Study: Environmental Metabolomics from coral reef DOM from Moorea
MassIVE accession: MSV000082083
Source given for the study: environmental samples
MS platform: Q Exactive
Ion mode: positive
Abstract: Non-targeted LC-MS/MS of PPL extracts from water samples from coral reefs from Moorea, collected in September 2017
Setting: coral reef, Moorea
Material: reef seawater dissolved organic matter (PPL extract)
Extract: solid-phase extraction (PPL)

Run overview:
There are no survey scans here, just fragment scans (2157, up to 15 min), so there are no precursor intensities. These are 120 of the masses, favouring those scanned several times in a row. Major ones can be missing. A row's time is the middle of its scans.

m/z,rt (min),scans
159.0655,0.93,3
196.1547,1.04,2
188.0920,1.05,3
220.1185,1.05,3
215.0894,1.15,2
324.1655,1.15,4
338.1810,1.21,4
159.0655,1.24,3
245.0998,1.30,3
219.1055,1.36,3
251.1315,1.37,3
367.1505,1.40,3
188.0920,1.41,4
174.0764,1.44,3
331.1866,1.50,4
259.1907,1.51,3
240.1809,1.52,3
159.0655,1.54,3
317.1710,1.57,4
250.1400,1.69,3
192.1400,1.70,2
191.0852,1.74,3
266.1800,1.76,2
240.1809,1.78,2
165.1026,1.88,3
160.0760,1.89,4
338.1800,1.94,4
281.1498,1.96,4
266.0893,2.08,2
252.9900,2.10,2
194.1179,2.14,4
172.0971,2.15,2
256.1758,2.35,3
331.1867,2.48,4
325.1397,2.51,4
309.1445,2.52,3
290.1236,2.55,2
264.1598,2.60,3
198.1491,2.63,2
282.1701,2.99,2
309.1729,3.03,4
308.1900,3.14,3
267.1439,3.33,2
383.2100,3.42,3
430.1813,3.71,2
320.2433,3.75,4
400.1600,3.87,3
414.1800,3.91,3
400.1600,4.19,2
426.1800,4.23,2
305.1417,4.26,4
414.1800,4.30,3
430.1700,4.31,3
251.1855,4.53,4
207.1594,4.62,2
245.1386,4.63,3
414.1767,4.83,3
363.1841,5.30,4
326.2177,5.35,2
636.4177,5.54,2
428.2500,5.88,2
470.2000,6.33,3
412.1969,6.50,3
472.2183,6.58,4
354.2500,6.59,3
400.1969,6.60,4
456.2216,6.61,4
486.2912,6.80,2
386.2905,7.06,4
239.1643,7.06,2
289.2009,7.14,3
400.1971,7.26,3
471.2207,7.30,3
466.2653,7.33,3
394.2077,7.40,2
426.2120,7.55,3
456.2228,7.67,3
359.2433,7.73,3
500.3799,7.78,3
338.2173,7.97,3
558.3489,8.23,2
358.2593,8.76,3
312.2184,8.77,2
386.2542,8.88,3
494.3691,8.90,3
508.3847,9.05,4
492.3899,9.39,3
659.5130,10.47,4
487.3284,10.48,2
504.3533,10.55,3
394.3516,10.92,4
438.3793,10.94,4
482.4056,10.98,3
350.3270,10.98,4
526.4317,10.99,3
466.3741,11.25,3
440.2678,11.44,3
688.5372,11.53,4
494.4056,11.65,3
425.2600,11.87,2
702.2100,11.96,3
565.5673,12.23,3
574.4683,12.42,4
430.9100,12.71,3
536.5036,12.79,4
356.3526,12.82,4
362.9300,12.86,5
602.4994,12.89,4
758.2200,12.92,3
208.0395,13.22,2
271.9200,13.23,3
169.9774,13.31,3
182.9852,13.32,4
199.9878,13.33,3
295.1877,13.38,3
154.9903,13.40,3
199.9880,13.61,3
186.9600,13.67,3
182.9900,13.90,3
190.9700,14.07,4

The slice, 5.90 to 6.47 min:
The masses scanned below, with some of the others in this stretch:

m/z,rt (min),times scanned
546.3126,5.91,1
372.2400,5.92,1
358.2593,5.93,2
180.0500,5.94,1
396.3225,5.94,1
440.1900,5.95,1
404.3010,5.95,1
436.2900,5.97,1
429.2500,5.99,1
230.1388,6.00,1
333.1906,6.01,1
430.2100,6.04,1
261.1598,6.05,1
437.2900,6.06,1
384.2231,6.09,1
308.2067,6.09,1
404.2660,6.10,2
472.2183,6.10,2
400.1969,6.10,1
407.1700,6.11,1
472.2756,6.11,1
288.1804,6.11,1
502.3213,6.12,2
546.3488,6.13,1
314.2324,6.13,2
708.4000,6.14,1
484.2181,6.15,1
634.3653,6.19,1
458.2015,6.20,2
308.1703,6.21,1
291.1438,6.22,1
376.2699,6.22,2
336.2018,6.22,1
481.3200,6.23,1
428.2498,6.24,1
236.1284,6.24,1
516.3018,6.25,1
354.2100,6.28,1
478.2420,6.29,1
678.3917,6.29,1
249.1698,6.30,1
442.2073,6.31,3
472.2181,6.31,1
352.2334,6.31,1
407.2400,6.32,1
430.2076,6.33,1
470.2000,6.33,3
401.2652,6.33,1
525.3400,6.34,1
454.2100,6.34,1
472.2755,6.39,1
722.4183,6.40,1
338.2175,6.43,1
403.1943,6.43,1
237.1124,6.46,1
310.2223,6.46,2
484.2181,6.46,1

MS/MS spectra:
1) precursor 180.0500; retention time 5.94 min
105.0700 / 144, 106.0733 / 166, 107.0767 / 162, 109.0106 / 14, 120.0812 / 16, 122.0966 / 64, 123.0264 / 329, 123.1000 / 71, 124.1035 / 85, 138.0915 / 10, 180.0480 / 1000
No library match. Formula: undetermined.

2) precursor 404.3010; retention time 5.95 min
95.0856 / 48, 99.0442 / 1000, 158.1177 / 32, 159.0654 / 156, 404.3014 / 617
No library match. Tentative formulas, best first: C21H42NO6+, score 0.89. Under C21H42NO6+: peaks explained: 159.0654 C7H11O4+, 99.0442 C5H7O2+, 95.0856 C7H11+.

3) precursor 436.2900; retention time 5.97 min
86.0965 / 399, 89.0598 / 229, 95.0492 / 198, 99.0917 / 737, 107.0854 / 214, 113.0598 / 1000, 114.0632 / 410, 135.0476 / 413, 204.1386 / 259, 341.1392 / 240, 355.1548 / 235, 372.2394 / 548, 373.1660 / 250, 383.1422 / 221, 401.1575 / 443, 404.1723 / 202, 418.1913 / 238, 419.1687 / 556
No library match. Formula: undetermined. Fragments with one fitting formula: 113.0598 C6H9O2+, 107.0854 C8H11+, 99.0917 C5H11N2+, 95.0492 C6H7O+, 89.0598 C4H9O2+, 86.0965 C5H12N+.

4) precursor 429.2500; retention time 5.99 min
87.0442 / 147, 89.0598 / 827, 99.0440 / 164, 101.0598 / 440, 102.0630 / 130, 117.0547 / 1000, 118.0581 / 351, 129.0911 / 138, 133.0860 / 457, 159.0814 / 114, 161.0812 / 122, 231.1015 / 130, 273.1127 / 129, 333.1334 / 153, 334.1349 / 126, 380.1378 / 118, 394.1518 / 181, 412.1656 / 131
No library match. Formula: undetermined. Fragments with one fitting formula: 161.0812 C7H13O4+, 133.0860 C6H13O3+, 129.0911 C7H13O2+, 117.0547 C5H9O3+, 101.0598 C5H9O2+, 99.0440 C5H7O2+, 89.0598 C4H9O2+, 87.0442 C4H7O2+.

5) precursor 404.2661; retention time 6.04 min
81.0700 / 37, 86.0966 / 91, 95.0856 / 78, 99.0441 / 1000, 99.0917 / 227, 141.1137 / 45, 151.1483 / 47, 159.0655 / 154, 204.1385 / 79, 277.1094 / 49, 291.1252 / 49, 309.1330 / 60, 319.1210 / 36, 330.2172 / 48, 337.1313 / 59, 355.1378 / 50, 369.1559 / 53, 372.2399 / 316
Best ion formula, uncertain: C21H34N5O3+. (p = 0.80).
Peak formulas, by exact mass:
- 86.0966 C5H12N+
- 95.0856 C7H11+
- 99.0441 C5H7O2+
- 99.0917 C5H11N2+
- 141.1137 C6H13N4+
- 151.1483 C11H19+
- 204.1385 C13H18NO+
- 330.2172 C19H28N3O2+
- 372.2399 C20H30N5O2+

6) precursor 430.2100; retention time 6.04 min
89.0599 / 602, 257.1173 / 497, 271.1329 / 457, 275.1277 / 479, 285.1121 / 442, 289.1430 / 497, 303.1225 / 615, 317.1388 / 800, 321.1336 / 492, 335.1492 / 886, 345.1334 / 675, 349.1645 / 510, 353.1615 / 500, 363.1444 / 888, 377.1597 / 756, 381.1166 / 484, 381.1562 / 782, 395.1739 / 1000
Likely formula C20H28O9 ([M+NH4]+, ion C20H32NO9+). (p = 1.00).
Peak formulas, by exact mass:
- 89.0599 C4H9O2+
- 271.1329 C17H19O3+
- 285.1121 C17H17O4+
- 289.1430 C17H21O4+
- 303.1225 C17H19O5+
- 317.1388 C18H21O5+
- 321.1336 C17H21O6+
- 335.1492 C18H23O6+
- 345.1334 C19H21O6+
- 349.1645 C19H25O6+
- 363.1444 C19H23O7+
- 377.1597 C20H25O7+
- 381.1562 C19H25O8+

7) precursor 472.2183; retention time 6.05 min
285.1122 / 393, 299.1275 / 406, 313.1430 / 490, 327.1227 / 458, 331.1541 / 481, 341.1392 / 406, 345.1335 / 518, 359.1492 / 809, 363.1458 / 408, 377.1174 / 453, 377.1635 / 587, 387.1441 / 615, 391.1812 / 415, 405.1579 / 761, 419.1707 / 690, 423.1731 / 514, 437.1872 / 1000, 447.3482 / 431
Ion formula C22H34NO10+; adduct and structure open. (p = 0.99).
Peak formulas, by exact mass:
- 313.1430 C19H21O4+
- 327.1227 C19H19O5+
- 331.1541 C19H23O5+
- 341.1392 C20H21O5+
- 345.1335 C19H21O6+
- 359.1492 C20H23O6+
- 387.1441 C21H23O7+
- 419.1707 C22H27O8+

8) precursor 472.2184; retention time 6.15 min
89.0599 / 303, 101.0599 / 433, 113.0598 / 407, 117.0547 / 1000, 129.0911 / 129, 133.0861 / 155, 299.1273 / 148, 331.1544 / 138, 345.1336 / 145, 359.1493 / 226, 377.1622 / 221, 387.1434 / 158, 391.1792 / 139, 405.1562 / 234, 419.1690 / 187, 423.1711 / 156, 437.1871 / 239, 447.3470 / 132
Likely formula C22H30O10 ([M+NH4]+, ion C22H34NO10+). (p = 0.88).
Peak formulas, by exact mass:
- 89.0599 C4H9O2+
- 101.0599 C5H9O2+
- 113.0598 C6H9O2+
- 117.0547 C5H9O3+
- 129.0911 C7H13O2+
- 133.0861 C6H13O3+
- 331.1544 C19H23O5+
- 345.1336 C19H21O6+
- 359.1493 C20H23O6+
- 387.1434 C21H23O7+
- 405.1562 C21H25O8+
- 419.1690 C22H27O8+

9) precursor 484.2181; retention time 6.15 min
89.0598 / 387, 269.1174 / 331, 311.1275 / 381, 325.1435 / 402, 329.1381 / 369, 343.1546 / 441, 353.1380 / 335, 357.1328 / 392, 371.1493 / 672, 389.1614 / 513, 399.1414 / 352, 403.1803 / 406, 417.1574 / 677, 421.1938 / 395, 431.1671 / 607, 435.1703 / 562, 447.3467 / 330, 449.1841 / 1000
Ion formula C23H34NO10+; adduct and structure open. (p = 0.99).
Peak formulas, by exact mass:
- 89.0598 C4H9O2+
- 325.1435 C20H21O4+
- 343.1546 C20H23O5+
- 353.1380 C21H21O5+
- 357.1328 C20H21O6+
- 371.1493 C21H23O6+
- 389.1614 C21H25O7+
- 421.1938 C18H31NO10+•

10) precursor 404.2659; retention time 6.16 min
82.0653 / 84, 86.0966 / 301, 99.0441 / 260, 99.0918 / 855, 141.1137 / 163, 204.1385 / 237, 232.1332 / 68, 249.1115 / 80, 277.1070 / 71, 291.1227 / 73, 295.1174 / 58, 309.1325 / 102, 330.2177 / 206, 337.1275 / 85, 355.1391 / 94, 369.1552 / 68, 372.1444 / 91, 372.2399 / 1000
Best ion formula, uncertain: C21H34N5O3+. (p = 0.80).
Peak formulas, by exact mass:
- 82.0653 C5H8N+
- 86.0966 C5H12N+
- 99.0441 C5H7O2+
- 99.0918 C5H11N2+
- 141.1137 C6H13N4+
- 204.1385 C13H18NO+
- 232.1332 C14H18NO2+
- 330.2177 C19H28N3O2+
- 372.2399 C20H30N5O2+

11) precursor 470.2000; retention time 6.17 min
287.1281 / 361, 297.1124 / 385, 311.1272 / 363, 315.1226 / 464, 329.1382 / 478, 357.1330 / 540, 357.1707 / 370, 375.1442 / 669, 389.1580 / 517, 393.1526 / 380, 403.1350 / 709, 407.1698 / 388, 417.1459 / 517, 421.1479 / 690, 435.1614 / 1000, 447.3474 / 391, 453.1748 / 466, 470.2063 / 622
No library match. Tentative formulas, best first: C26H32NO5S+, score 0.27. Mass differences fit NH3 to 453.1748.

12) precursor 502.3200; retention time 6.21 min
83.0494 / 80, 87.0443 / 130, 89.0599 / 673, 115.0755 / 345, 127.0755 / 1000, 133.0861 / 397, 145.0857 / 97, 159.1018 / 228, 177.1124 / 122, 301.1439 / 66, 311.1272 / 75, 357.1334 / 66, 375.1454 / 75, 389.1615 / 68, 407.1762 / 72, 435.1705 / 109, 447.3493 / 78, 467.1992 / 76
Likely formula C22H44O11 ([M+NH4]+, ion C22H48NO11+). (p = 0.90). Likely class: Organooxygen compounds.
Peak formulas, by exact mass:
- 83.0494 C5H7O+
- 87.0443 C4H7O2+
- 89.0599 C4H9O2+
- 115.0755 C6H11O2+
- 127.0755 C7H11O2+
- 133.0861 C6H13O3+
- 145.0857 C7H13O3+
- 159.1018 C8H15O3+
- 177.1124 C8H17O4+

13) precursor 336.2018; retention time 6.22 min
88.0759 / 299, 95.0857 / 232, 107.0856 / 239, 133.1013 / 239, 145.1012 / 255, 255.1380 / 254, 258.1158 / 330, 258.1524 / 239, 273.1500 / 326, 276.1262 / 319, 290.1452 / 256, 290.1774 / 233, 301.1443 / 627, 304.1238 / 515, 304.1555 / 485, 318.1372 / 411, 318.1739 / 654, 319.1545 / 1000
Best ion formula, uncertain: C15H30NO7+. This ion alone may not settle the call.

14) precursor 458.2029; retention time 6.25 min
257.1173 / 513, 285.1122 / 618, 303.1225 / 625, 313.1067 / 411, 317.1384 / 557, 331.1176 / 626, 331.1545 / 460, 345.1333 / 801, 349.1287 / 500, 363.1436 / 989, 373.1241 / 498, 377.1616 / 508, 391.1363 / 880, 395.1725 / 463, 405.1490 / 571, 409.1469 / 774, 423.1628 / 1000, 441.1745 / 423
Likely formula C21H28O10 ([M+NH4]+, ion C21H32NO10+). (p = 0.96).
Peak formulas, by exact mass:
- 313.1067 C18H17O5+
- 317.1384 C18H21O5+
- 331.1176 C18H19O6+
- 331.1545 C19H23O5+
- 345.1333 C19H21O6+
- 349.1287 C18H21O7+
- 363.1436 C19H23O7+
- 441.1745 C21H29O10+

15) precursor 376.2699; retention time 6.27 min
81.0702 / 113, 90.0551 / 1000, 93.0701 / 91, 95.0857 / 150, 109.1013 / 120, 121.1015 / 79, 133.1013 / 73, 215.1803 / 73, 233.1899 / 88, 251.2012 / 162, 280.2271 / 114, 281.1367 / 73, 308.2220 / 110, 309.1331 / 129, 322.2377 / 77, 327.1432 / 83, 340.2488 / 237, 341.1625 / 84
Likely formula C19H37NO6 ([M+H]+, ion C19H38NO6+). (p = 0.94). Likely class: Carboxylic acids and derivatives.
Peak formulas, by exact mass:
- 81.0702 C6H9+
- 90.0551 C3H8NO2+
- 93.0701 C7H9+
- 95.0857 C7H11+
- 109.1013 C8H13+
- 121.1015 C9H13+
- 133.1013 C10H13+
- 215.1803 C16H23+
- 233.1899 C16H25O+
- 251.2012 C16H27O2+
- 280.2271 C17H30NO2+
- 308.2220 C18H30NO3+
- 322.2377 C19H32NO3+
- 340.2488 C19H34NO4+

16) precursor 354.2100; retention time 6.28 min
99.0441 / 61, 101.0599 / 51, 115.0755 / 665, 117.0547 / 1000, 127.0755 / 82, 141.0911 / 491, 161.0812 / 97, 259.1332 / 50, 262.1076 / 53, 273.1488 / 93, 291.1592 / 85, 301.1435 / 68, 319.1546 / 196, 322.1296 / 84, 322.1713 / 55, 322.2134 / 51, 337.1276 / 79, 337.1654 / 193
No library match. Tentative formulas, best first: C19H32NO3S+, score 0.42. Fragments with one fitting formula: 141.0911 C8H13O2+, 127.0755 C7H11O2+, 117.0547 C5H9O3+, 115.0755 C6H11O2+, 101.0599 C5H9O2+, 99.0441 C5H7O2+.

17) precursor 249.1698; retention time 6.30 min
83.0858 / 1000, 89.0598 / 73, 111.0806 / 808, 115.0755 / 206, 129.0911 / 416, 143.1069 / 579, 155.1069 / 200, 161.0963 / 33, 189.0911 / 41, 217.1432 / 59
Likely formula C12H24O5 ([M+H]+, ion C12H25O5+). (p = 1.00). Likely class: Fatty Acyls.
Peak formulas, by exact mass:
- 83.0858 C6H11+
- 89.0598 C4H9O2+
- 111.0806 C7H11O+
- 115.0755 C6H11O2+
- 129.0911 C7H13O2+
- 143.1069 C8H15O2+
- 155.1069 C9H15O2+
- 217.1432 C11H21O4+

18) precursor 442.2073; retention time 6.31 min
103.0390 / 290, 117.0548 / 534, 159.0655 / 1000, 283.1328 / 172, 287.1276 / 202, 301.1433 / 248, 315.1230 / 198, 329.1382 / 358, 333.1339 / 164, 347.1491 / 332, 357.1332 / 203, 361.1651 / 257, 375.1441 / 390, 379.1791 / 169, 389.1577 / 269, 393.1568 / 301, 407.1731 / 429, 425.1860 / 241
Likely formula C21H28O9 ([M+NH4]+, ion C21H32NO9+). (p = 0.98).
Peak formulas, by exact mass:
- 103.0390 C4H7O3+
- 117.0548 C5H9O3+
- 159.0655 C7H11O4+
- 283.1328 C18H19O3+
- 301.1433 C18H21O4+
- 315.1230 C18H19O5+
- 329.1382 C19H21O5+
- 333.1339 C18H21O6+
- 347.1491 C19H23O6+
- 357.1332 C20H21O6+
- 361.1651 C20H25O6+
- 375.1441 C20H23O7+

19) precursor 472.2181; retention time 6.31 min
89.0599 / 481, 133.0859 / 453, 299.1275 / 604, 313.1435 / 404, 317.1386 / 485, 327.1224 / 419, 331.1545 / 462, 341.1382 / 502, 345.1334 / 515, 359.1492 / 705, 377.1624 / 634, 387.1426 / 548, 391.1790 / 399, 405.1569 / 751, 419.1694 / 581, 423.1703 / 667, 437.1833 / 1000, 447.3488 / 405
Likely formula C22H30O10 ([M+NH4]+, ion C22H34NO10+).

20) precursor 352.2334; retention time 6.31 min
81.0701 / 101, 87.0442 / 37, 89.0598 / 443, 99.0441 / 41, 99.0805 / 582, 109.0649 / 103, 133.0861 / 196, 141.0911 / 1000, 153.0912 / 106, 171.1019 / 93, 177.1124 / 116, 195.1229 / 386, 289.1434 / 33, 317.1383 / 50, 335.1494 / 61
Likely formula C16H30O7 ([M+NH4]+, ion C16H34NO7+). (p = 0.99).
Peak formulas, by exact mass:
- 81.0701 C6H9+
- 89.0598 C4H9O2+
- 99.0441 C5H7O2+
- 99.0805 C6H11O+
- 109.0649 C7H9O+
- 133.0861 C6H13O3+
- 141.0911 C8H13O2+
- 153.0912 C9H13O2+
- 171.1019 C9H15O3+
- 177.1124 C8H17O4+
- 195.1229 C8H19O5+

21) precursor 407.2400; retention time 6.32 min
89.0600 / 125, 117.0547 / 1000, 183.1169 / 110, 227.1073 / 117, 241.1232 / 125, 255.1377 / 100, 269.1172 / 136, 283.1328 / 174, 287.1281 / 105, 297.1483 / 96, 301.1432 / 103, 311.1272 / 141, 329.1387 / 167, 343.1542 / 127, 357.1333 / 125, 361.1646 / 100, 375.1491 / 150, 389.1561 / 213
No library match. Formula: undetermined. Fragments with one fitting formula: 117.0547 C5H9O3+, 89.0600 C4H9O2+.

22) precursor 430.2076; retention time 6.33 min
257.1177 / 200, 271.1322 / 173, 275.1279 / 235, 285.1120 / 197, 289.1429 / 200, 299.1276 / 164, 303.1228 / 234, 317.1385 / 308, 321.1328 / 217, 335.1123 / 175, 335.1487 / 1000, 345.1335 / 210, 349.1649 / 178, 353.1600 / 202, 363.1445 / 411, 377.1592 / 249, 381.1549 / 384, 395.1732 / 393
Likely formula C20H28O9 ([M+NH4]+, ion C20H32NO9+). (p = 0.97).
Peak formulas, by exact mass:
- 271.1322 C17H19O3+
- 285.1120 C17H17O4+
- 289.1429 C17H21O4+
- 299.1276 C18H19O4+
- 303.1228 C17H19O5+
- 317.1385 C18H21O5+
- 321.1328 C17H21O6+
- 335.1123 C17H19O7+
- 335.1487 C18H23O6+
- 345.1335 C19H21O6+
- 349.1649 C19H25O6+
- 353.1600 C18H25O7+
- 363.1445 C19H23O7+
- 377.1592 C20H25O7+
- 381.1549 C19H25O8+

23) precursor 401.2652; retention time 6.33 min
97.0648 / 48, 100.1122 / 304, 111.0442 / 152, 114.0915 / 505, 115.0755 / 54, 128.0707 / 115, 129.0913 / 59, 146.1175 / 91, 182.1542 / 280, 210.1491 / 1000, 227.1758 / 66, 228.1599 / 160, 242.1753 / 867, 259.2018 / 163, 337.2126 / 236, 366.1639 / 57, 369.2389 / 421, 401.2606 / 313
Likely formula C20H36N2O6 ([M+H]+, ion C20H37N2O6+). (p = 0.98). Likely class: Fatty Acyls.
Candidates for C20H36N2O6 [M+H]+, with the chance of each:
- COC(=O)CCCCC(=O)NCCCCCCNC(=O)CCCCC(=O)OC (0.24)
- O=C(O)CCCCCC(=O)NCCCCCCNC(=O)CCCCCC(=O)O (0.03)
- something else (0.73)
Peak formulas, by exact mass:
- 97.0648 C6H9O+
- 100.1122 C6H14N+
- 111.0442 C6H7O2+
- 114.0915 C6H12NO+
- 115.0755 C6H11O2+
- 128.0707 C6H10NO2+
- 129.0913 C7H13O2+
- 146.1175 C7H16NO2+
- 182.1542 C11H20NO+
- 210.1491 C12H20NO2+
- 227.1758 C12H23N2O2+
- 228.1599 C12H22NO3+
- 242.1753 C13H24NO3+
- 259.2018 C13H27N2O3+
- 337.2126 C18H29N2O4+
- 369.2389 C19H33N2O5+
- 401.2606 C20H37N2O6+ precursor

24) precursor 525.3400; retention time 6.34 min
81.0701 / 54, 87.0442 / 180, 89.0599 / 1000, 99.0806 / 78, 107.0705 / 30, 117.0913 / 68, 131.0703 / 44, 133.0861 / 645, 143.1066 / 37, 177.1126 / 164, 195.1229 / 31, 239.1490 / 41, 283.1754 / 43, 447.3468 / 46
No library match. Tentative formulas, best first: C27H50NaO8+, score 0.12. Fragments with one fitting formula: 133.0861 C6H13O3+, 117.0913 C6H13O2+, 99.0806 C6H11O+, 89.0599 C4H9O2+, 87.0442 C4H7O2+, 81.0701 C6H9+.

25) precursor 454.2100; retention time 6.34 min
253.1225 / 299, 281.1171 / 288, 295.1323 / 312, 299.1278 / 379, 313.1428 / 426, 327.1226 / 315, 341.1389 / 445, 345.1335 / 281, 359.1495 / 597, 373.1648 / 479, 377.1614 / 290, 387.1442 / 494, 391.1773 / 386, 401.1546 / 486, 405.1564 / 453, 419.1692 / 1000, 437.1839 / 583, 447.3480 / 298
Likely formula C22H28O9 ([M+NH4]+, ion C22H32NO9+). (p = 0.96).
Peak formulas, by exact mass:
- 295.1323 C19H19O3+
- 313.1428 C19H21O4+
- 327.1226 C19H19O5+
- 341.1389 C20H21O5+
- 345.1335 C19H21O6+
- 359.1495 C20H23O6+
- 373.1648 C21H25O6+
- 377.1614 C20H25O7+
- 387.1442 C21H23O7+
- 405.1564 C21H25O8+
- 419.1692 C22H27O8+

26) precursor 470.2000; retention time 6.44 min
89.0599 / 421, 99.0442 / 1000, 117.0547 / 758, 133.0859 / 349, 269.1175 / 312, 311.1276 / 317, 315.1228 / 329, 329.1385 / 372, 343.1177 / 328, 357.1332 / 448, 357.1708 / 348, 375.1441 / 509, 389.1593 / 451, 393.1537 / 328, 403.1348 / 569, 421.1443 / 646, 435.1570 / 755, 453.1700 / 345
Ion formula C22H32NO10+; adduct and structure open. (p = 0.91).
Peak formulas, by exact mass:
- 89.0599 C4H9O2+
- 99.0442 C5H7O2+
- 117.0547 C5H9O3+
- 133.0859 C6H13O3+
- 311.1276 C19H19O4+
- 329.1385 C19H21O5+
- 343.1177 C19H19O6+
- 357.1332 C20H21O6+
- 357.1708 C21H25O5+
- 375.1441 C20H23O7+
- 389.1593 C21H25O7+
- 393.1537 C20H25O8+

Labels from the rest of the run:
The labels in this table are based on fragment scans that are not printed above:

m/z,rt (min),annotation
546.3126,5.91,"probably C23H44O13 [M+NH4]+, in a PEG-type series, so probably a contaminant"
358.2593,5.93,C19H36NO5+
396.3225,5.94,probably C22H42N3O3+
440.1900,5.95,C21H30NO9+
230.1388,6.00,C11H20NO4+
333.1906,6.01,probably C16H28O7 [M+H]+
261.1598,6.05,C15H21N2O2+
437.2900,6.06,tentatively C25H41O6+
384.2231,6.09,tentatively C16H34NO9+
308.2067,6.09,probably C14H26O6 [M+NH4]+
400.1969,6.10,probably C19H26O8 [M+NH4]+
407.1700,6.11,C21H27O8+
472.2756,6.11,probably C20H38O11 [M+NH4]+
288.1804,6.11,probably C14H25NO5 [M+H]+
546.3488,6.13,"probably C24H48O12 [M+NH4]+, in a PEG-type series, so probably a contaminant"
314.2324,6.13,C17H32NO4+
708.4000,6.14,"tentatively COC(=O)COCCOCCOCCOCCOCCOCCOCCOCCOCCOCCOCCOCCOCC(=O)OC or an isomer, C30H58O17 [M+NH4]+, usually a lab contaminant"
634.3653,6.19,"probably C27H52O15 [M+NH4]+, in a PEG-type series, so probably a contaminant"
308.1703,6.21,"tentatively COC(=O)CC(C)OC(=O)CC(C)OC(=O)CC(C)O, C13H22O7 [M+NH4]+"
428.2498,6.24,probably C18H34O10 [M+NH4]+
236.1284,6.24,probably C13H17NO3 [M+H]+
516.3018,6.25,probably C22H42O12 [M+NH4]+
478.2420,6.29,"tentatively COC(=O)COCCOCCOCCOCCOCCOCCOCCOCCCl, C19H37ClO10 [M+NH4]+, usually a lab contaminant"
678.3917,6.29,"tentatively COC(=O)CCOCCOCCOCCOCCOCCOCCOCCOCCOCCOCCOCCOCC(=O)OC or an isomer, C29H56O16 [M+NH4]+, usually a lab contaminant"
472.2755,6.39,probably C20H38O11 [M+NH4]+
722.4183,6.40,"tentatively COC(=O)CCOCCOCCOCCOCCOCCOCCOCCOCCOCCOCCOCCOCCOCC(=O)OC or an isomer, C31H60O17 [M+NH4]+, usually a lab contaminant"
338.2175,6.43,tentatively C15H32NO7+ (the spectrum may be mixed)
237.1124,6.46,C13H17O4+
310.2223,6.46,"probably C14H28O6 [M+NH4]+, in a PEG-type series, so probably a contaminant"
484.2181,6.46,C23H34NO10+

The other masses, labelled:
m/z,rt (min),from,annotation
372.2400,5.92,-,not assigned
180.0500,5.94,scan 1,not assigned
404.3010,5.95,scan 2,not assigned
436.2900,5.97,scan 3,not assigned
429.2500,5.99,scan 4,not assigned
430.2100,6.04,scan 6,probably C20H28O9 [M+NH4]+
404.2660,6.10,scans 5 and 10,tentatively C21H34N5O3+
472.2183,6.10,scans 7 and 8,probably C22H30O10 [M+NH4]+
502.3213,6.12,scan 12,"probably C22H44O11 [M+NH4]+, in a PEG-type series, so probably a contaminant"
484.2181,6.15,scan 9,C23H34NO10+
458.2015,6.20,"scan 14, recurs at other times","probably C21H28O10 [M+NH4]+ (perhaps background, or a peak's tail)"
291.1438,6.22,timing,probably [M+H]+ of the molecule that gives 308.1703 (tentatively COC(=O)CC(C)OC(=O)CC(C)OC(=O)CC(C)O)
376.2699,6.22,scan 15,probably C19H37NO6 [M+H]+
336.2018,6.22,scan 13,tentatively C15H30NO7+
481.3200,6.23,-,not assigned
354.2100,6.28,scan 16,not assigned
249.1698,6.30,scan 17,probably C12H24O5 [M+H]+
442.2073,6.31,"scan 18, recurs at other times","probably C21H28O9 [M+NH4]+ (perhaps background, or a peak's tail)"
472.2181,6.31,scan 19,probably C22H30O10 [M+NH4]+
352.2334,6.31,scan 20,probably C16H30O7 [M+NH4]+
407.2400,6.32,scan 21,not assigned
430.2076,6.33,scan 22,probably C20H28O9 [M+NH4]+
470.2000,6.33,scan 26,C22H32NO10+
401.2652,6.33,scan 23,probably C20H36N2O6 [M+H]+
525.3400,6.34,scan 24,not assigned
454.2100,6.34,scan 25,probably C22H28O9 [M+NH4]+
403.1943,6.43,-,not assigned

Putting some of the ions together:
- At 6.21 min, 2 masses probably come from one molecule, tentatively COC(=O)CC(C)OC(=O)CC(C)OC(=O)CC(C)O (C13H22O7): 308.1703 [M+NH4]+ and 291.1438 [M+H]+.